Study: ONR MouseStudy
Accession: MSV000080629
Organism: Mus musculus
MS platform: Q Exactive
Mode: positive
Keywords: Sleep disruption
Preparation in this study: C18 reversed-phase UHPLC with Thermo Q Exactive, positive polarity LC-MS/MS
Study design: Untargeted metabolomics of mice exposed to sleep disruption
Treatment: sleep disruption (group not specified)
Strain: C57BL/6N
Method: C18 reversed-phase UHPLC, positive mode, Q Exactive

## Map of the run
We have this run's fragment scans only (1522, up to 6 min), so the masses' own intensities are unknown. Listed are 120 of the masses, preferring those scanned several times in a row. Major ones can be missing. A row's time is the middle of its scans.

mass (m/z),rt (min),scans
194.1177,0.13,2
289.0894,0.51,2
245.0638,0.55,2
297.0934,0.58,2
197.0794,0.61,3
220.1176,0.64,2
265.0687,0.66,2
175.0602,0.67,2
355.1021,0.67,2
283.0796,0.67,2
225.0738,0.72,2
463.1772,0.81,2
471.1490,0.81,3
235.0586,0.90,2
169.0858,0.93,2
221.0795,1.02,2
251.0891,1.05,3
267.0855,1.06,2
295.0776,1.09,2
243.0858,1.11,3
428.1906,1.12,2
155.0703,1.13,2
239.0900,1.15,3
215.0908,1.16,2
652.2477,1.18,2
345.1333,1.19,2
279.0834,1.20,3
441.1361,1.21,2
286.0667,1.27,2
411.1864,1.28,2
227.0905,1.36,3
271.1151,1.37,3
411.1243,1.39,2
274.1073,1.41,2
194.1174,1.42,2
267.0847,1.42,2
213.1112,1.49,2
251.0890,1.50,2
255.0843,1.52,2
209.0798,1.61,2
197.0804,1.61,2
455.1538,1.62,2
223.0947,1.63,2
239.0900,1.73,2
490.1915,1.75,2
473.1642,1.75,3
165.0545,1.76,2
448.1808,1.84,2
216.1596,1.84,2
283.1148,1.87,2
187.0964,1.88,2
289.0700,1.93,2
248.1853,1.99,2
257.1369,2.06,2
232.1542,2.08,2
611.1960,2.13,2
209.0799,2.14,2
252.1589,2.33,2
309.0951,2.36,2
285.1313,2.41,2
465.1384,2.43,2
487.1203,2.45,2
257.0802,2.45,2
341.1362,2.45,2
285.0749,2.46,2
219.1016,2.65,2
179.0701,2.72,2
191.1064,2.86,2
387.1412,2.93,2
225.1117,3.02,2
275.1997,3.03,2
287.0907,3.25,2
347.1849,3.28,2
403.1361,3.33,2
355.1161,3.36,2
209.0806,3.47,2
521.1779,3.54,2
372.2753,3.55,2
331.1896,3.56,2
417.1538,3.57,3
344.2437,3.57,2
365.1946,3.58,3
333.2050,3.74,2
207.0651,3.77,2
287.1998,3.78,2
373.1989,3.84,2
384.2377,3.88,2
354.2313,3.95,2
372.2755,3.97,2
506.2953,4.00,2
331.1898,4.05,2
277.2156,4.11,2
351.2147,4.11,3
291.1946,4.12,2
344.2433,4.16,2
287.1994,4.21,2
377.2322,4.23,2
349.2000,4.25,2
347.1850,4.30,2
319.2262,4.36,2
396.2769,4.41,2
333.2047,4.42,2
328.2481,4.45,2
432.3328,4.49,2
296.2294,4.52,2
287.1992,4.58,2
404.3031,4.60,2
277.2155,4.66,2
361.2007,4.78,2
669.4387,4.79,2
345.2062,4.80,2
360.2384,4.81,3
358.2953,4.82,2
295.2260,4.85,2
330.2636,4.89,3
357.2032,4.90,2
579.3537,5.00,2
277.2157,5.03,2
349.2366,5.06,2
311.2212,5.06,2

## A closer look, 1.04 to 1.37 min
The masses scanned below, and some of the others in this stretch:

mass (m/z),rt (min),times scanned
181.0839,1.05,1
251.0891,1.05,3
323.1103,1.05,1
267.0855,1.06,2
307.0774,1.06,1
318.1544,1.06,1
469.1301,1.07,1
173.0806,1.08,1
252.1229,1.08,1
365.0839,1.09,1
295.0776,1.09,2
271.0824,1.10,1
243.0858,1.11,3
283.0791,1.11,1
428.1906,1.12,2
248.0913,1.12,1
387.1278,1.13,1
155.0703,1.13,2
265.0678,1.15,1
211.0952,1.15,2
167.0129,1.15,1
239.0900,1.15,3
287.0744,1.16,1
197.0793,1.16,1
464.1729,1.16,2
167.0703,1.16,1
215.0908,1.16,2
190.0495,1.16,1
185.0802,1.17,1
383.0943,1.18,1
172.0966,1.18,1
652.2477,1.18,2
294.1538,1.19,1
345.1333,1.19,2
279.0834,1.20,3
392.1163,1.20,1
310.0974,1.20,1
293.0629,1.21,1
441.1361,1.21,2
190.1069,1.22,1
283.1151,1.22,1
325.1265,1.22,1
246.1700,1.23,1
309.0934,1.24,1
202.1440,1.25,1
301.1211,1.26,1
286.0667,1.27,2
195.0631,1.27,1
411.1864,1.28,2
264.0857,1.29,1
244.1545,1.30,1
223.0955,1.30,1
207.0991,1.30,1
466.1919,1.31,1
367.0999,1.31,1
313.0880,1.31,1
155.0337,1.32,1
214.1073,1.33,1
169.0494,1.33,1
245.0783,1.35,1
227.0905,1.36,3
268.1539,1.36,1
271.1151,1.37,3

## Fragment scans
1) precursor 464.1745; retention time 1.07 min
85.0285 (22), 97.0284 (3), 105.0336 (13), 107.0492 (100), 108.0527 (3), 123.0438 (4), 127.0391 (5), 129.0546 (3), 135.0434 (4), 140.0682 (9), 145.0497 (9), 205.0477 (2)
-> Ion formula probably C19H30NO12+. Estimated probability 0.51.
Peaks: 145.0497 C6H9O4+; 127.0391 C6H7O3+; 123.0438 C7H7O2+; 107.0492 C7H7O+; 105.0336 C7H5O+; 85.0285 C4H5O2+

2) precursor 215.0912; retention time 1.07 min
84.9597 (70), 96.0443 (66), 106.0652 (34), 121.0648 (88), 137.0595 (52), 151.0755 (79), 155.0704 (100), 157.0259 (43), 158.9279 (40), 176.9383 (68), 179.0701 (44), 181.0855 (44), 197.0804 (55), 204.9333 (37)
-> Ion C10H15O5+, likely [M+H]+ of C10H14O5; structure open. Estimated probability 0.85.
Peaks: 197.0804 C10H13O4+ loss of H2O; 179.0701 C10H11O3+ loss of 2 H2O; 155.0704 C8H11O3+ loss of C2H4O2; 151.0755 C9H11O2+ loss of CH2O2 + H2O; 137.0595 C8H9O2+ loss of C2H6O3; 121.0648 C8H9O+ loss of C2H6O4

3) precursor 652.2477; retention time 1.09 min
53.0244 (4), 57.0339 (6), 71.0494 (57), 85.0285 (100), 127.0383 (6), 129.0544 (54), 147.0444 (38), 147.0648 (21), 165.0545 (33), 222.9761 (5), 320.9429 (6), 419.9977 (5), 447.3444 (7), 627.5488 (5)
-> Fragments with one fitting formula: 85.0285 C4H5O2+, 71.0494 C4H7O+, 57.0339 C3H5O+. No confident formula. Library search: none.

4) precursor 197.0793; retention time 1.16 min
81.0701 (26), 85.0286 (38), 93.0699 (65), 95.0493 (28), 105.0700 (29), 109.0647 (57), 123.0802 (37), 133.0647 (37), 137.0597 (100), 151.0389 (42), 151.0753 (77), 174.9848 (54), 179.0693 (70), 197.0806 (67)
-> Elutes with scan 2, and together they fit one molecule, C10H14O5, as [M+H]+ there and [M+H-H2O]+ here. The ion is then C10H13O4+.
Peaks: 197.0806 C10H13O4+ precursor; 179.0693 C10H11O3+ loss of H2O; 151.0753 C9H11O2+ loss of CH2O2; 151.0389 C8H7O3+ loss of C2H6O; 137.0597 C8H9O2+ loss of C2H4O2; 133.0647 C9H9O+ loss of CH2O2 + H2O; 123.0802 C8H11O+ loss of C2H2O3; 109.0647 C7H9O+ loss of C3H4O3; 105.0700 C8H9+ loss of C2H4O4; 95.0493 C6H7O+ loss of C4H6O3; 93.0699 C7H9+ loss of C3H4O4; 85.0286 C4H5O2+ loss of C6H8O2; 81.0701 C6H9+ loss of C4H4O4

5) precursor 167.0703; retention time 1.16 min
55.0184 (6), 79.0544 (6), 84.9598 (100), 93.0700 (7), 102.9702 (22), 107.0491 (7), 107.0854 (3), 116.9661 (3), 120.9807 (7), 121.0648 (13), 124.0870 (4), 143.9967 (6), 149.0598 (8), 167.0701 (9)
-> Ion formula C9H11O3+; adduct and structure open. Some main peaks are unassigned, so the spectrum may be mixed.

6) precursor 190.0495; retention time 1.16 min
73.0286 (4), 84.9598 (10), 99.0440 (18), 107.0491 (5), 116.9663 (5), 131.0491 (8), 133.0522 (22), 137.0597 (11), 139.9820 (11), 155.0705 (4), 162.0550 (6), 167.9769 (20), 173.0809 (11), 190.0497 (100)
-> Ion C10H8NO3+, likely [M+H]+ of C10H7NO3; structure open.

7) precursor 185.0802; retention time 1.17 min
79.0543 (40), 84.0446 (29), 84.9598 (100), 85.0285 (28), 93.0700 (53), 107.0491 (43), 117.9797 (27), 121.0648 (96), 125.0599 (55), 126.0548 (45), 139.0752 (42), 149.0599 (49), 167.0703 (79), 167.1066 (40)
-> Ion C9H13O4+, likely [M+H]+ of C9H12O4; structure open. Estimated probability 0.77.
Peaks: 167.0703 C9H11O3+ loss of H2O; 149.0599 C9H9O2+ loss of 2 H2O; 139.0752 C8H11O2+ loss of CH2O2; 125.0599 C7H9O2+ loss of C2H4O2; 121.0648 C8H9O+ loss of CH2O2 + H2O; 107.0491 C7H7O+ loss of C2H6O3; 93.0700 C7H9+ loss of C2H4O4; 85.0285 C4H5O2+ loss of C5H8O2; 79.0543 C6H7+ loss of C3H6O4

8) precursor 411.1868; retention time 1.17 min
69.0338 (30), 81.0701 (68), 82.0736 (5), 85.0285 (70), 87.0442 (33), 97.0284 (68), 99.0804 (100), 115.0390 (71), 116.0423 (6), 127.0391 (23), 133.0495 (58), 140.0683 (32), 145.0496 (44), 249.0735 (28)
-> Ion formula C17H31O11+; adduct and structure open. Estimated probability 0.98. Class: Fatty Acyls.
Peaks: 145.0496 C6H9O4+; 133.0495 C5H9O4+; 127.0391 C6H7O3+; 115.0390 C5H7O3+; 99.0804 C6H11O+; 97.0284 C5H5O2+; 87.0442 C4H7O2+; 85.0285 C4H5O2+; 81.0701 C6H9+; 69.0338 C4H5O+

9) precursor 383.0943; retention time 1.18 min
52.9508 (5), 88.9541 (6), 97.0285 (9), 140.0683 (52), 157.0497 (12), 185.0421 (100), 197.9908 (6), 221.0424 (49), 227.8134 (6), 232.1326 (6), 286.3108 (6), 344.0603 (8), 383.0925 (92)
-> Ion formula probably C15H20NaO10+. Estimated probability 0.69.
Peaks: 383.0925 C15H20NaO10+ precursor; 221.0424 C9H10NaO5+ loss of C6H10O5; 185.0421 C6H10NaO5+ loss of C9H10O5; 157.0497 C7H9O4+; 97.0285 C5H5O2+

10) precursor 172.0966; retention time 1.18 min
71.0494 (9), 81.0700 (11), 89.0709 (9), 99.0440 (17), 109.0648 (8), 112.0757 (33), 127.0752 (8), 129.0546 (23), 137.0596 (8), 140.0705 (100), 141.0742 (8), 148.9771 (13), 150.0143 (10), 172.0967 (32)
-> Ion C8H14NO3+, likely [M+H]+ of C8H13NO3; structure open. Estimated probability 0.91.
Peaks: 172.0967 C8H14NO3+ precursor; 140.0705 C7H10NO2+ loss of CH4O; 137.0596 C8H9O2+ loss of H2O + NH3; 129.0546 C6H9O3+ loss of C2H5N; 127.0752 C7H11O2+ loss of CH3NO; 112.0757 C6H10NO+ loss of C2H4O2; 109.0648 C7H9O+ loss of CH5NO2; 99.0440 C5H7O2+ loss of C3H7NO; 81.0700 C6H9+ loss of C2H5NO3; 71.0494 C4H7O+ loss of C4H7NO2

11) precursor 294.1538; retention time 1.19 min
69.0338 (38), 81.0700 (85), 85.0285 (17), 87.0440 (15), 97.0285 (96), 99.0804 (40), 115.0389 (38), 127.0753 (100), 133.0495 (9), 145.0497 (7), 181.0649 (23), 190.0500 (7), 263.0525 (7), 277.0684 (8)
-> Tentatively Triethyl citrate, CCOC(=O)CC(O)(CC(=O)OCC)C(=O)OCC (C12H20O7, [M+NH4]+). The call may need more than this one scan. Estimated probability 0.55.
Peaks: 145.0497 C6H9O4+ loss of C6H15NO3; 133.0495 C5H9O4+ loss of C7H15NO3; 127.0753 C7H11O2+ loss of C5H13NO5; 115.0389 C5H7O3+ loss of C7H17NO4; 99.0804 C6H11O+ loss of C6H13NO6; 97.0285 C5H5O2+; 87.0440 C4H7O2+; 85.0285 C4H5O2+; 81.0700 C6H9+; 69.0338 C4H5O+
Candidates for C12H20O7 [M+NH4]+, with the chance of each: 0.55 Triethyl citrate, CCOC(=O)CC(O)(CC(=O)OCC)C(=O)OCC; 0.45 something else

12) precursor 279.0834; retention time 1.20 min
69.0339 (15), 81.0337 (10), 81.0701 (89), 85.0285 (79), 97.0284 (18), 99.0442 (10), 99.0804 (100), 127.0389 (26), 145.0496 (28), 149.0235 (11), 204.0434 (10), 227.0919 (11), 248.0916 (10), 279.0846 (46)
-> Ion formula probably C12H16NaO6+. Estimated probability 0.61.
Peaks: 279.0846 C12H16NaO6+ precursor; 227.0919 C11H15O5+ loss of CHNaO; 149.0235 C8H5O3+; 145.0496 C6H9O4+ loss of C6H7NaO2; 127.0389 C6H7O3+ loss of C6H9NaO3; 99.0804 C6H11O+ loss of C6H5NaO5; 99.0442 C5H7O2+ loss of C7H9NaO4; 97.0284 C5H5O2+ loss of C7H11NaO4; 85.0285 C4H5O2+ loss of C8H11NaO4; 81.0701 C6H9+ loss of C6H7NaO6; 81.0337 C5H5O+ loss of C7H11NaO5; 69.0339 C4H5O+

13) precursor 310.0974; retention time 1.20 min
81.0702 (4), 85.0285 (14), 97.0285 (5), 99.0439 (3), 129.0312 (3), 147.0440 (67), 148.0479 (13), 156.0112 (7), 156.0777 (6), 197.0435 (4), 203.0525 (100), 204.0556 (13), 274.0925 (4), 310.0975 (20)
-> Ion formula probably C13H18NaO7+. The selected precursor is its M+1 isotope peak. Estimated probability 0.65.

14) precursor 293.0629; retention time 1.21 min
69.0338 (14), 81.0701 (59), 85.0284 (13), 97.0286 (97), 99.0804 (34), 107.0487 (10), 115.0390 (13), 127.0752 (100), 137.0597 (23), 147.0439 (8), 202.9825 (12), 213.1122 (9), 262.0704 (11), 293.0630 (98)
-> Ion formula probably C12H14NaO7+. This ion alone may not settle the call. Estimated probability 0.66.
Peaks: 293.0630 C12H14NaO7+ precursor; 147.0439 C9H7O2+ loss of C3H7NaO5; 137.0597 C8H9O2+ loss of C4H5NaO5; 127.0752 C7H11O2+ loss of C5H3NaO5; 115.0390 C5H7O3+ loss of C7H7NaO4; 107.0487 C7H7O+ loss of C5H7NaO6; 99.0804 C6H11O+ loss of C6H3NaO6; 97.0286 C5H5O2+ loss of C7H9NaO5; 85.0284 C4H5O2+; 81.0701 C6H9+; 69.0338 C4H5O+

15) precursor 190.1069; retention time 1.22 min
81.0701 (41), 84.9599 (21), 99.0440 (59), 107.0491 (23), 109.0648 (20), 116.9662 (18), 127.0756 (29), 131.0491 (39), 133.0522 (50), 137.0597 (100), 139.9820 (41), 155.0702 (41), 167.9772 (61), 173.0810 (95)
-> Ion C8H16NO4+, likely [M+NH4]+ of C8H12O4; structure open. Estimated probability 0.91.
Peaks: 173.0810 C8H13O4+ loss of NH3; 155.0702 C8H11O3+ loss of H2O + NH3; 137.0597 C8H9O2+ loss of 2 H2O + NH3; 127.0756 C7H11O2+ loss of CH5NO2; 109.0648 C7H9O+; 107.0491 C7H7O+; 99.0440 C5H7O2+ loss of C3H9NO2; 81.0701 C6H9+ loss of C2H7NO4

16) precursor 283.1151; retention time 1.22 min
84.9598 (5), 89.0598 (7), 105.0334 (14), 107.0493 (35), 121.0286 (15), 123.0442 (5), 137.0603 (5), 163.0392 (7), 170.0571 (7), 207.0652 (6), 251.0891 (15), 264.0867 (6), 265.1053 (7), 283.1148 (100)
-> Ion formula probably C12H20NaO6+. This scan alone may not settle the call. Estimated probability 0.58.
Peaks: 283.1148 C12H20NaO6+ precursor; 265.1053 C12H18NaO5+ loss of H2O; 251.0891 C11H16NaO5+ loss of CH4O; 170.0571 C8H10O4+•; 163.0392 C9H7O3+; 137.0603 C8H9O2+; 123.0442 C7H7O2+; 121.0286 C7H5O2+; 107.0493 C7H7O+; 105.0334 C7H5O+; 89.0598 C4H9O2+ loss of C8H11NaO4

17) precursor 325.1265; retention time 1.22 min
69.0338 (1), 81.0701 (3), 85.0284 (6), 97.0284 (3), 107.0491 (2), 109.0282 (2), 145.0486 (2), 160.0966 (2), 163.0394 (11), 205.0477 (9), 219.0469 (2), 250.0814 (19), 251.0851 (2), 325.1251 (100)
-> Ion formula probably C14H22NaO7+. Estimated probability 0.51.
Peaks: 325.1251 C14H22NaO7+ precursor; 250.0814 C11H15NaO5+•; 219.0469 C6H12NaO7+ loss of C8H10; 205.0477 C9H10NaO4+ loss of C5H12O3; 163.0394 C9H7O3+; 145.0486 C6H9O4+ loss of C8H13NaO3; 109.0282 C6H5O2+; 107.0491 C7H7O+; 97.0284 C5H5O2+; 85.0284 C4H5O2+; 81.0701 C6H9+; 69.0338 C4H5O+

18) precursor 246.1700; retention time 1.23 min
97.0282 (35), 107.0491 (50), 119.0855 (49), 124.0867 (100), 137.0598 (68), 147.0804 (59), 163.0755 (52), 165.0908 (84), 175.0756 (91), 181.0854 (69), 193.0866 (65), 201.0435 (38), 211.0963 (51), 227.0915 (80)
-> Ion C12H24NO4+, likely [M+NH4]+ of C12H20O4; structure open. Estimated probability 0.77.
Peaks: 165.0908 C10H13O2+; 147.0804 C10H11O+; 119.0855 C9H11+; 107.0491 C7H7O+; 97.0282 C5H5O2+

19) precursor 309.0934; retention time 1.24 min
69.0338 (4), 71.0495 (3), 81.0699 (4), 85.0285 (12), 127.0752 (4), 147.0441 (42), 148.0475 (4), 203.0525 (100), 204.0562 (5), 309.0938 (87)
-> Ion C13H18NaO7+, likely [M+Na]+ of C13H18O7; structure open. Estimated probability 0.97.
Peaks: 309.0938 C13H18NaO7+ precursor; 203.0525 C6H12NaO6+ loss of C7H6O; 147.0441 C9H7O2+; 85.0285 C4H5O2+

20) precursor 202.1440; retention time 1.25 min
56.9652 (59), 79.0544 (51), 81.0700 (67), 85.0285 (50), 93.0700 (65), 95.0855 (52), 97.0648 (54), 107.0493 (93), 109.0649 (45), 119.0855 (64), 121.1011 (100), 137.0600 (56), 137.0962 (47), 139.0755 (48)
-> Ion formula probably C10H20NO3+. Estimated probability 0.83.
Peaks: 139.0755 C8H11O2+; 137.0962 C9H13O+; 121.1011 C9H13+; 119.0855 C9H11+; 109.0649 C7H9O+; 107.0493 C7H7O+; 97.0648 C6H9O+ loss of C4H11NO2; 95.0855 C7H11+ loss of C3H9NO3; 93.0700 C7H9+; 85.0285 C4H5O2+ loss of C6H15NO; 81.0700 C6H9+ loss of C4H11NO3; 79.0544 C6H7+

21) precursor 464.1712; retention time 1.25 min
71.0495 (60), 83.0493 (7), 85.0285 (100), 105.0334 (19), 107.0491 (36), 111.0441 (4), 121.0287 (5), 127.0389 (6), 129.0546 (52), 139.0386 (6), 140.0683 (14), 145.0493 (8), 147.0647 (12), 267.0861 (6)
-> Fragments with one fitting formula: 85.0285 C4H5O2+, 83.0493 C5H7O+, 71.0495 C4H7O+. Ranked ion formulas (unconfirmed): C26H26NO7+, score 0.35; C21H31NNaO7S+, score 0.30. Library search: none.

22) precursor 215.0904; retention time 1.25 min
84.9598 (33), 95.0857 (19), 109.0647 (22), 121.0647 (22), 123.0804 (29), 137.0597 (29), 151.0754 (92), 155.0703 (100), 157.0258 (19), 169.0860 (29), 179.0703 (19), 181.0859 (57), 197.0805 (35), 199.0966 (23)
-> Ion C10H15O5+, likely [M+H]+ of C10H14O5; structure open. Estimated probability 0.91.
Peaks: 197.0805 C10H13O4+ loss of H2O; 179.0703 C10H11O3+ loss of 2 H2O; 169.0860 C9H13O3+ loss of CH2O2; 155.0703 C8H11O3+ loss of C2H4O2; 151.0754 C9H11O2+ loss of CH2O2 + H2O; 137.0597 C8H9O2+ loss of C2H6O3; 123.0804 C8H11O+ loss of C2H4O4; 121.0647 C8H9O+ loss of C2H6O4; 109.0647 C7H9O+ loss of C3H6O4; 95.0857 C7H11+ loss of C3H4O5

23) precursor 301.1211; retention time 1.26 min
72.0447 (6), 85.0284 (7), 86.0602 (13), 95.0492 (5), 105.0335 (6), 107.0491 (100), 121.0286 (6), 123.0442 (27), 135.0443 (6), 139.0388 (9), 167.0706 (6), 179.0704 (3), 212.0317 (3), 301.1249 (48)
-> Fragments with one fitting formula: 86.0602 C4H8NO+, 85.0284 C4H5O2+, 72.0447 C3H6NO+. Ranked ion formulas (unconfirmed): C13H21N2O4S+, score 0.36. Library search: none.

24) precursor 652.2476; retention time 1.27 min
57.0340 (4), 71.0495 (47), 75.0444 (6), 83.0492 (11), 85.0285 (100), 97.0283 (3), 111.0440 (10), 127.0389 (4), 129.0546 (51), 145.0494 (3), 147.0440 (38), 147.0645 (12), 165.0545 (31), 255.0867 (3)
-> Fragments with one fitting formula: 85.0285 C4H5O2+, 75.0444 C3H7O2+, 71.0495 C4H7O+. No confident formula. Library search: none.

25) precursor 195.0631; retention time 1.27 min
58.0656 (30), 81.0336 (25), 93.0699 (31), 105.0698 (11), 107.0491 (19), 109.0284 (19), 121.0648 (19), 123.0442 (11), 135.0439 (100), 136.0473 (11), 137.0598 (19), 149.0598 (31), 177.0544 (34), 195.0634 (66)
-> Appears at about the same time as scan 15, and together they fit one molecule, C8H12O4, as [M+NH4]+ there and [M+Na]+ here. From this scan alone: Fragments with one fitting formula: 105.0698 C8H9+, 93.0699 C7H9+, 81.0336 C5H5O+, 58.0656 C3H8N+. No confident formula. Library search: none.

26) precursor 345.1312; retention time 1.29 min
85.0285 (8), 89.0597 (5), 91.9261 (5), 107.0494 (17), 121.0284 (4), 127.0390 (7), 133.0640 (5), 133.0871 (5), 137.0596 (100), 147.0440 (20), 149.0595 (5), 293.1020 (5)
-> Ion C19H21O6+, likely [M+H]+ of C19H20O6; structure open. Estimated probability 0.94.
Peaks: 293.1020 C15H17O6+ loss of C4H4; 149.0595 C9H9O2+ loss of C10H12O4; 147.0440 C9H7O2+ loss of C10H14O4; 137.0596 C8H9O2+; 133.0640 C9H9O+; 127.0390 C6H7O3+; 121.0284 C7H5O2+; 107.0494 C7H7O+; 89.0597 C4H9O2+; 85.0285 C4H5O2+

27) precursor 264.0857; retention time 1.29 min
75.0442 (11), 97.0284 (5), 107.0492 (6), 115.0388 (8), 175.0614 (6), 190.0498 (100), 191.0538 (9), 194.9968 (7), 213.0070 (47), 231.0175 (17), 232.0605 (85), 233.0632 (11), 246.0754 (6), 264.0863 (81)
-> Ion formula probably C13H14NO5+. Estimated probability 0.58.
Peaks: 264.0863 C13H14NO5+ precursor; 246.0754 C13H12NO4+ loss of H2O; 232.0605 C12H10NO4+ loss of CH4O; 190.0498 C10H8NO3+ loss of C3H6O2; 115.0388 C5H7O3+ loss of C8H7NO2; 107.0492 C7H7O+ loss of C6H7NO4; 97.0284 C5H5O2+ loss of C8H9NO3; 75.0442 C3H7O2+ loss of C10H7NO3

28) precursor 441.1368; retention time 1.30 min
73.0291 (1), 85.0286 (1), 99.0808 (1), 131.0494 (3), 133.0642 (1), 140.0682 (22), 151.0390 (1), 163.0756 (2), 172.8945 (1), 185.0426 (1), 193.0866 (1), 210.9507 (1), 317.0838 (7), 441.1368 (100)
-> Fragments with one fitting formula: 99.0808 C6H11O+, 85.0286 C4H5O2+. No confident formula. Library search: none.

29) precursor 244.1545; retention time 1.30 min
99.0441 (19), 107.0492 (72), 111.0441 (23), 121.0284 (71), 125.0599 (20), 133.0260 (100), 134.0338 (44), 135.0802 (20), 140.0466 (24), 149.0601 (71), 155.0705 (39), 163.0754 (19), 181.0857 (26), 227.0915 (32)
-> Ion C12H22NO4+, likely [M+NH4]+ of C12H18O4; structure open. Estimated probability 0.77.
Peaks: 181.0857 C10H13O3+; 163.0754 C10H11O2+; 155.0705 C8H11O3+ loss of C4H11NO; 149.0601 C9H9O2+; 140.0466 C7H8O3+•; 135.0802 C9H11O+; 125.0599 C7H9O2+ loss of C5H13NO2; 121.0284 C7H5O2+; 111.0441 C6H7O2+ loss of C6H15NO2; 107.0492 C7H7O+; 99.0441 C5H7O2+ loss of C7H15NO2

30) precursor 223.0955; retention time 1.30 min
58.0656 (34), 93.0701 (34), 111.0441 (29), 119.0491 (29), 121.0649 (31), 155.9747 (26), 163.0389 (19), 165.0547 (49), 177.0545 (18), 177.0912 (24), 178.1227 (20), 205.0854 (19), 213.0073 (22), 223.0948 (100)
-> Neutral losses: H2O to 205.0854, CH2O2 to 177.0912, C2H6O to 177.0545. Fragments with one fitting formula: 121.0649 C8H9O+, 93.0701 C7H9+, 58.0656 C3H8N+. No confident formula. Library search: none.

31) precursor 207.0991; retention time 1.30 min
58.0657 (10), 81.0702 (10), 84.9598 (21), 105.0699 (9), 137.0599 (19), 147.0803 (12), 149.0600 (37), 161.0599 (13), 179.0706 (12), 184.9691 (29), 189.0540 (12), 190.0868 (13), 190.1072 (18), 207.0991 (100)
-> Ion formula C10H16NaO3+; adduct and structure open. This ion alone may not settle the call.

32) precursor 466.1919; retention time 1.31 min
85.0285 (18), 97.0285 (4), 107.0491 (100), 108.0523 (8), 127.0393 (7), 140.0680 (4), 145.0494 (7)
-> Ion C19H32NO12+, likely [M+NH4]+ of C19H28O12; structure open. Estimated probability 0.99. Class: Organooxygen compounds.
Peaks: 145.0494 C6H9O4+; 127.0393 C6H7O3+; 107.0491 C7H7O+; 97.0285 C5H5O2+; 85.0285 C4H5O2+

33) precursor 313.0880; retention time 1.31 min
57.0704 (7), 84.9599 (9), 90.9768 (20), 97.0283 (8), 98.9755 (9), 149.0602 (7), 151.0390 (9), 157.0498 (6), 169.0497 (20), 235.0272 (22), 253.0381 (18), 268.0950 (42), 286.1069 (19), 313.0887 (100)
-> Ion formula probably C12H18NaO8+. This scan alone may not settle the call.

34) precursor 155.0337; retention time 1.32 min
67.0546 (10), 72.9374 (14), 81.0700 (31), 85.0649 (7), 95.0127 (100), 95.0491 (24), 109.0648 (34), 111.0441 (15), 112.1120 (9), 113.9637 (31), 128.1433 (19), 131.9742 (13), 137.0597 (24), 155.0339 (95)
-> Ion formula C7H7O4+; adduct and structure open.

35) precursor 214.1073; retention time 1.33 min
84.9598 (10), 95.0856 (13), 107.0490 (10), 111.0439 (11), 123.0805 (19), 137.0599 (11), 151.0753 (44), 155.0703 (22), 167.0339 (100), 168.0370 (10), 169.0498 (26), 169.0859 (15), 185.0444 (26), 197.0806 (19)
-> Ion C10H16NO4+, likely [M+NH4]+ of C10H12O4; structure open. Estimated probability 1.00.
Peaks: 197.0806 C10H13O4+ loss of NH3; 169.0859 C9H13O3+ loss of CH3NO; 169.0498 C8H9O4+ loss of C2H7N; 155.0703 C8H11O3+ loss of C2H5NO; 151.0753 C9H11O2+ loss of CH5NO2; 137.0599 C8H9O2+ loss of C2H7NO2; 123.0805 C8H11O+ loss of C2H5NO3; 111.0439 C6H7O2+ loss of C4H9NO2; 107.0490 C7H7O+ loss of C3H9NO3; 95.0856 C7H11+ loss of C3H5NO4

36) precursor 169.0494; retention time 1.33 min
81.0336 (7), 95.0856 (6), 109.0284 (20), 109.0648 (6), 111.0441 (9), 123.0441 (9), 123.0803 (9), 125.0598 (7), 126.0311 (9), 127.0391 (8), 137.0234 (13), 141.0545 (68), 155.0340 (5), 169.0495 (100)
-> Ion formula C8H9O4+; adduct and structure open. Estimated probability 1.00.
Peaks: 169.0495 C8H9O4+ precursor; 155.0340 C7H7O4+ loss of CH2; 141.0545 C7H9O3+ loss of CO; 137.0234 C7H5O3+ loss of CH4O; 127.0391 C6H7O3+ loss of C2H2O; 126.0311 C6H6O3+•; 125.0598 C7H9O2+ loss of CO2; 123.0441 C7H7O2+ loss of CH2O2; 111.0441 C6H7O2+ loss of C2H2O2; 109.0284 C6H5O2+ loss of C2H4O2; 81.0336 C5H5O+ loss of C3H4O3

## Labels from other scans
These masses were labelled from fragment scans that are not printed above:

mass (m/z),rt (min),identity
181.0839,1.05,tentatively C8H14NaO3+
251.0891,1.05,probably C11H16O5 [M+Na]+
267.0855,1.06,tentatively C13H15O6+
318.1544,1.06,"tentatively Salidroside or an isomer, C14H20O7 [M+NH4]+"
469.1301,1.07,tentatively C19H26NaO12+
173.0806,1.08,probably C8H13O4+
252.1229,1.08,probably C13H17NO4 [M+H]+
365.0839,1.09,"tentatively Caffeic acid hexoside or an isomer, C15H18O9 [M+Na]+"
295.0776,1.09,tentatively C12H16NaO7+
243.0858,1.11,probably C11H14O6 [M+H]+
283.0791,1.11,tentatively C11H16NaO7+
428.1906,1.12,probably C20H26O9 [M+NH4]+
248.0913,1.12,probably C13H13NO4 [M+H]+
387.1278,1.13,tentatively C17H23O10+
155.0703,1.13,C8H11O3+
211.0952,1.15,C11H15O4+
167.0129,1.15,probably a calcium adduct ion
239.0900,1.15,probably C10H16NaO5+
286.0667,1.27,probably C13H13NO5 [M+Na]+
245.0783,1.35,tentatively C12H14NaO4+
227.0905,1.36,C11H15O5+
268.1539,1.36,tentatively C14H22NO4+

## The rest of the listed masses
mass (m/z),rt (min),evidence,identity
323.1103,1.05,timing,probably [M+Na]+ of the molecule that gives 318.1544 (tentatively Salidroside or an isomer)
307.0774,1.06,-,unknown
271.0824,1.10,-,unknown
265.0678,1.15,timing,probably [M+Na]+ of the molecule that gives 243.0858 (C11H14O6)
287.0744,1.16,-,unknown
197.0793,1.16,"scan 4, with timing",probably [M+H-H2O]+ of the molecule that gives 215.0908 (C10H14O5)
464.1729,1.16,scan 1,tentatively C19H30NO12+
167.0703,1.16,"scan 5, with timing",probably [M+H-H2O]+ of the molecule that gives 185.0802 (C9H12O4)
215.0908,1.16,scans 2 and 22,probably C10H14O5 [M+H]+
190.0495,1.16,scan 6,probably C10H7NO3 [M+H]+
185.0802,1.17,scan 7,probably C9H12O4 [M+H]+
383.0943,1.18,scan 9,tentatively C15H20NaO10+
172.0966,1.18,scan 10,probably C8H13NO3 [M+H]+
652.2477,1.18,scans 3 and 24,unknown
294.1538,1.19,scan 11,"tentatively Triethyl citrate, C12H20O7 [M+NH4]+, usually a lab contaminant"
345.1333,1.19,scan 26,probably C19H20O6 [M+H]+
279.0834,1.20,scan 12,tentatively C12H16NaO6+
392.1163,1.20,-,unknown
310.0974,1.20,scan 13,perhaps an isotope peak of C13H18NaO7+
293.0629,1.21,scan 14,tentatively C12H14NaO7+
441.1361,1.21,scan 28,unknown
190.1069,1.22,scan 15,probably C8H12O4 [M+NH4]+
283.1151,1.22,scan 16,tentatively C12H20NaO6+
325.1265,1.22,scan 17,tentatively C14H22NaO7+
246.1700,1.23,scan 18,probably C12H20O4 [M+NH4]+
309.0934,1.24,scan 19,probably C13H18O7 [M+Na]+
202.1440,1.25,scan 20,tentatively C10H20NO3+
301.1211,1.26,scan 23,unknown
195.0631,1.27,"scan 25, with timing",probably [M+Na]+ of the molecule that gives 190.1069 (C8H12O4)
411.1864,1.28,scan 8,C17H31O11+
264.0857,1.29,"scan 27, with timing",probably [M+H]+ of the molecule that gives 286.0667 (C13H13NO5)
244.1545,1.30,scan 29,probably C12H18O4 [M+NH4]+
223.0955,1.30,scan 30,unknown
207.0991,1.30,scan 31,probably C10H16NaO3+
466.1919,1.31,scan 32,probably C19H28O12 [M+NH4]+
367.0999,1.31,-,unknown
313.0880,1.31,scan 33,tentatively C12H18NaO8+
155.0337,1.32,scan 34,probably C7H7O4+
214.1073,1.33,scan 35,probably C10H12O4 [M+NH4]+
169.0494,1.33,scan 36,C8H9O4+
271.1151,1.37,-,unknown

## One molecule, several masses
- At 1.06 min, 2 masses probably come from one molecule, tentatively Salidroside or an isomer (C14H20O7): 318.1544 [M+NH4]+ and 323.1103 [M+Na]+.
- At 1.11 min, 2 masses probably come from one molecule, C11H14O6: 243.0858 [M+H]+ and 265.0678 [M+Na]+.
- At 1.16 min, 2 masses probably come from one molecule, C10H14O5: 215.0908 [M+H]+ and 197.0793 [M+H-H2O]+.
- At 1.17 min, 2 masses probably come from one molecule, C9H12O4: 185.0802 [M+H]+ and 167.0703 [M+H-H2O]+.
- At 1.22 min, 2 masses probably come from one molecule, C8H12O4: 190.1069 [M+NH4]+ and 195.0631 [M+Na]+.
- At 1.27 min, 2 masses probably come from one molecule, C13H13NO5: 286.0667 [M+Na]+ and 264.0857 [M+H]+.